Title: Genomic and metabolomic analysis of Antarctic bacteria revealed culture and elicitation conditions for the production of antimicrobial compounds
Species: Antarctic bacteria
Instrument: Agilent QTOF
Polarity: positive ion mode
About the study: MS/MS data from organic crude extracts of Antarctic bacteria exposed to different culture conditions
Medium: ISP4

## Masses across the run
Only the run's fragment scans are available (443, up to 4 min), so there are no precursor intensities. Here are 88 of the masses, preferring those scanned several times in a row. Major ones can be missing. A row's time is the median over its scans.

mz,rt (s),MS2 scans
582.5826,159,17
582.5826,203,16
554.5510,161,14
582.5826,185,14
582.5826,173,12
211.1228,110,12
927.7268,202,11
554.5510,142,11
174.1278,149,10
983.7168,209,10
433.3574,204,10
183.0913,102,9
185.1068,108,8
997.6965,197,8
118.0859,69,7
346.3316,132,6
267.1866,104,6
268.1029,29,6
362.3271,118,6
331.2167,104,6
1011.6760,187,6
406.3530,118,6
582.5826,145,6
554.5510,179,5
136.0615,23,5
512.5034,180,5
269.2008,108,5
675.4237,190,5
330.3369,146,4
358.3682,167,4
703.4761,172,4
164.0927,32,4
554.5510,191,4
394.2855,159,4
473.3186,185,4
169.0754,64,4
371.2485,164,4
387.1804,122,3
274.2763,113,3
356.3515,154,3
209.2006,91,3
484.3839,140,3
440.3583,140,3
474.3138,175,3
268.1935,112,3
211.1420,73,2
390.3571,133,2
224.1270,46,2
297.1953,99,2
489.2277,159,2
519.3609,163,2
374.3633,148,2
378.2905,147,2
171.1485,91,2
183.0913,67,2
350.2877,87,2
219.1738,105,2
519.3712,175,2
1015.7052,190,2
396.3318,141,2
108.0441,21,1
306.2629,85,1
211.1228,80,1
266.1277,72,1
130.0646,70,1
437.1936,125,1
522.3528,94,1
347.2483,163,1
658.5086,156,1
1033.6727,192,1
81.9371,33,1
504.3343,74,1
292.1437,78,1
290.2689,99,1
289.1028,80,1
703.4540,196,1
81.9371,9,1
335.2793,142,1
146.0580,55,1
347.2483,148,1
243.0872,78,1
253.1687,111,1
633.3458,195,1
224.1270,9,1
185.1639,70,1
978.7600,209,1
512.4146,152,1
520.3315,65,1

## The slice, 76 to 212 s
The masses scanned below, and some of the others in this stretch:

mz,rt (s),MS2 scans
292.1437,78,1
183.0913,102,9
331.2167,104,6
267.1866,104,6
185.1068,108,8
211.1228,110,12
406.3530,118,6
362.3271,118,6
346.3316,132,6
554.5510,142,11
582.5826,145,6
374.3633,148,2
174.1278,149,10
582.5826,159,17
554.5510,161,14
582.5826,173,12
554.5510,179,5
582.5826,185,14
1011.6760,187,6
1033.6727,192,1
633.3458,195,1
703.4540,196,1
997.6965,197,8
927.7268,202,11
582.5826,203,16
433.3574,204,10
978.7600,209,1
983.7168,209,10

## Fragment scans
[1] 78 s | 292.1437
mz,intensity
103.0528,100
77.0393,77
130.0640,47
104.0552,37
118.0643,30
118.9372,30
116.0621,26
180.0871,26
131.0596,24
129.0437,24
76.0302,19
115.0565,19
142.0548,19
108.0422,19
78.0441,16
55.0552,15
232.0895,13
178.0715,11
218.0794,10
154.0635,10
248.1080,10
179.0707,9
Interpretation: Tentative composition C18H18N3O+.
Peak formulas, by exact mass:
- m/z 248.1080 C17H14NO+
- m/z 154.0635 C11H8N+
- m/z 131.0596 C8H7N2+
- m/z 130.0640 C9H8N+
- m/z 129.0437 C8H5N2+
- m/z 118.0643 C8H8N+
- m/z 103.0528 C8H7+
- m/z 77.0393 C6H5+
- m/z 55.0552 C4H7+

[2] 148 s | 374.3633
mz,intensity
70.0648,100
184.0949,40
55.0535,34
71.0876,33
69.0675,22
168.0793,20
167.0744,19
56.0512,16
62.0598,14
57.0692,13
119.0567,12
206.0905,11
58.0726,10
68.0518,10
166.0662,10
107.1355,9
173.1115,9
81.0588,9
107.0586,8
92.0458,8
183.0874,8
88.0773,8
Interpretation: Low-mass fragments fit 70.0648 C4H8N+, 62.0598 C2H8NO+, 57.0692 C4H9+, 55.0535 C4H7+. Ranked ion formulas (unconfirmed): C22H48NO3+ 0.30. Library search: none.

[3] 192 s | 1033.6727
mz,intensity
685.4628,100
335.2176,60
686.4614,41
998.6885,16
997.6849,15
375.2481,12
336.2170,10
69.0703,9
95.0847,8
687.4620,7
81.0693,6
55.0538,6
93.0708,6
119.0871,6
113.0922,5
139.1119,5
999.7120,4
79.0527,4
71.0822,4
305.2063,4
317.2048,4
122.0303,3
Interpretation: Low-mass fragments fit 93.0708 C7H9+, 69.0703 C5H9+, 55.0538 C4H7+. No confident formula. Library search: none.

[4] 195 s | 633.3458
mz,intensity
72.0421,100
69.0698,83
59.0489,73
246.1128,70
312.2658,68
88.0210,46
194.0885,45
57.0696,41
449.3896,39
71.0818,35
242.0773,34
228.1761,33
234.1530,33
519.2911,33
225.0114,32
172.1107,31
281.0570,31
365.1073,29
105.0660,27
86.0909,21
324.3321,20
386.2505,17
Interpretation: Composition C40H51NaO3P+; not identified further. Another ion of the same compound would help confirm this.

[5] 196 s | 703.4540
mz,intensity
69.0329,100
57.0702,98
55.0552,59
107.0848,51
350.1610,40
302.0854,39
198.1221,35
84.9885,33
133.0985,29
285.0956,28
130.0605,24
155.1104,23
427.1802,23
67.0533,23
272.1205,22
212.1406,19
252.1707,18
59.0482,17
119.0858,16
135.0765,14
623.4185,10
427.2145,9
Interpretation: Low-mass fragments fit 119.0858 C9H11+, 59.0482 C3H7O+, 57.0702 C4H9+, 55.0552 C4H7+. No confident formula. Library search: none.

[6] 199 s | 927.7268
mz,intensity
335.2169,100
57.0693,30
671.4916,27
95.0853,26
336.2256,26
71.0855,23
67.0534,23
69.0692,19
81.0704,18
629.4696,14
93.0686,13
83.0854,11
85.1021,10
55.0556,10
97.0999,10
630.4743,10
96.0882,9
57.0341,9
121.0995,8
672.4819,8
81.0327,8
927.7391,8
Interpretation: Tentative composition C55H100NaO9+.
Peak formulas, by exact mass:
- m/z 335.2169 C18H32NaO4+
- m/z 97.0999 C7H13+
- m/z 95.0853 C7H11+
- m/z 85.1021 C6H13+
- m/z 83.0854 C6H11+
- m/z 81.0704 C6H9+
- m/z 81.0327 C5H5O+
- m/z 71.0855 C5H11+
- m/z 69.0692 C5H9+
- m/z 67.0534 C5H7+
- m/z 57.0693 C4H9+
- m/z 57.0341 C3H5O+
- m/z 55.0556 C4H7+

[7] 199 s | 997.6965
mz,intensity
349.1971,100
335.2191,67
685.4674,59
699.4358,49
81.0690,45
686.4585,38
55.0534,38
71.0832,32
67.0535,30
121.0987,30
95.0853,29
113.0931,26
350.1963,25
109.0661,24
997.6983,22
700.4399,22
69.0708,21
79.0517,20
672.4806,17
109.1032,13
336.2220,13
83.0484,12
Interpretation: Tentative composition C57H98NaO12+. A better scan would help confirm this.
Peak formulas, by exact mass:
- m/z 997.6983 C57H98NaO12+ precursor
- m/z 109.0661 C7H9O+
- m/z 95.0853 C7H11+
- m/z 83.0484 C5H7O+
- m/z 81.0690 C6H9+
- m/z 69.0708 C5H9+
- m/z 67.0535 C5H7+
- m/z 55.0534 C4H7+

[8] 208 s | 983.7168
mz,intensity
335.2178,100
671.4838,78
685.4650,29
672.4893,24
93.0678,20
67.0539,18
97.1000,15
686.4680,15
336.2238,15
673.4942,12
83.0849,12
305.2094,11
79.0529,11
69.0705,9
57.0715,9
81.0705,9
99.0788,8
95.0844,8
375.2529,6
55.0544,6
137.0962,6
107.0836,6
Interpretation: Likely formula C57H100O11 ([M+Na]+, ion C57H100NaO11+). Likely class: Glycerolipids.
Peak formulas, by exact mass:
- m/z 137.0962 C9H13O+
- m/z 99.0788 C6H11O+
- m/z 97.1000 C7H13+
- m/z 83.0849 C6H11+
- m/z 81.0705 C6H9+
- m/z 69.0705 C5H9+
- m/z 67.0539 C5H7+
- m/z 55.0544 C4H7+

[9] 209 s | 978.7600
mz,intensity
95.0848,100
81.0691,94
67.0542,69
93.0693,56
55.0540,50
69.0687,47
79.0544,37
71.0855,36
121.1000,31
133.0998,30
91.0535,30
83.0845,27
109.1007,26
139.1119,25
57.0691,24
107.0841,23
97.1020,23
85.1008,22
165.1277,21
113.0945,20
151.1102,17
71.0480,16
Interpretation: Elutes with scan 8, and together they fit one molecule, C57H100O11, as [M+Na]+ there and [M+NH4]+ here. So this ion is probably C57H104NO11+.
Peak formulas, by exact mass:
- m/z 165.1277 C11H17O+
- m/z 151.1102 C10H15O+
- m/z 139.1119 C9H15O+
- m/z 133.0998 C10H13+
- m/z 121.1000 C9H13+
- m/z 113.0945 C7H13O+
- m/z 109.1007 C8H13+
- m/z 107.0841 C8H11+
- m/z 97.1020 C7H13+
- m/z 95.0848 C7H11+
- m/z 93.0693 C7H9+
- m/z 91.0535 C7H7+
- m/z 85.1008 C6H13+
- m/z 83.0845 C6H11+
- m/z 81.0691 C6H9+
- m/z 79.0544 C6H7+
- m/z 71.0855 C5H11+
- m/z 71.0480 C4H7O+
- m/z 69.0687 C5H9+
- m/z 67.0542 C5H7+
- m/z 57.0691 C4H9+
- m/z 55.0540 C4H7+

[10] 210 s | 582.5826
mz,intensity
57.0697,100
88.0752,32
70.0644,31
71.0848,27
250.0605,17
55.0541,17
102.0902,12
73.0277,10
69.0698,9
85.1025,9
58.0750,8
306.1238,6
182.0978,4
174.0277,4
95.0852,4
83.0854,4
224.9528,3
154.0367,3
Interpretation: Low-mass fragments fit 88.0752 C4H10NO+, 85.1025 C6H13+, 73.0277 C3H5O2+, 71.0848 C5H11+, 70.0644 C4H8N+, 69.0698 C5H9+, 57.0697 C4H9+, 55.0541 C4H7+. Ranked ion formulas (unconfirmed): C37H76NO3+ 0.43. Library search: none.

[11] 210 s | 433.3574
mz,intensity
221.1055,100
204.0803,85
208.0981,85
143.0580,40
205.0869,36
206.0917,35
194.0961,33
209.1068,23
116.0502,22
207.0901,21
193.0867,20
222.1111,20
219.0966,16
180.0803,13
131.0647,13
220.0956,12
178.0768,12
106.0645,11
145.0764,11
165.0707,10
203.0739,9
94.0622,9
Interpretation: Likely formula C30H44N2 ([M+H]+, ion C30H45N2+).
Peak formulas, by exact mass:
- m/z 221.1055 C15H13N2+
- m/z 209.1068 C14H13N2+
- m/z 207.0901 C14H11N2+
- m/z 204.0803 C15H10N+
- m/z 194.0961 C14H12N+
- m/z 180.0803 C13H10N+
- m/z 165.0707 C13H9+
- m/z 145.0764 C9H9N2+
- m/z 116.0502 C8H6N+
- m/z 106.0645 C7H8N+

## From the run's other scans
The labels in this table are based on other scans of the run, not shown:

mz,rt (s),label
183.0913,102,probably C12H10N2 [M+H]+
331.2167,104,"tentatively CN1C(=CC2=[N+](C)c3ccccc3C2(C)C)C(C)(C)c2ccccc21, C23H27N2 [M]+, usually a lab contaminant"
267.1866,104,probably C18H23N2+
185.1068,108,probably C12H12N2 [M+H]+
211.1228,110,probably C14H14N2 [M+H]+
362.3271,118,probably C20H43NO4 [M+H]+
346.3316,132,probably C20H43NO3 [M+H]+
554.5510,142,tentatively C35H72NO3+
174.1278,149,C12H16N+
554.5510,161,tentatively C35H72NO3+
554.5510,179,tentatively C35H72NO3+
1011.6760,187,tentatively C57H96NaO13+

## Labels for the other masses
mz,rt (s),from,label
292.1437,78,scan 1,tentatively C18H18N3O+
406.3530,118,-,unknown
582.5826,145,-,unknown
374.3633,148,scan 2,unknown
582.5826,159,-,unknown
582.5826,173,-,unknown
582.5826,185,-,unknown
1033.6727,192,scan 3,unknown
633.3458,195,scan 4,probably C40H51NaO3P+
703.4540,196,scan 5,unknown
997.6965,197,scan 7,tentatively C57H98NaO12+
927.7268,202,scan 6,tentatively C55H100NaO9+
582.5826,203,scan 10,unknown
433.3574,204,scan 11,probably C30H44N2 [M+H]+
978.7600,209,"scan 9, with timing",probably [M+NH4]+ of the molecule that gives 983.7168 (C57H100O11)
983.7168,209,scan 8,probably C57H100O11 [M+Na]+

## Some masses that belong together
- At 209 s, 2 masses probably come from one molecule, C57H100O11: 983.7168 [M+Na]+ and 978.7600 [M+NH4]+.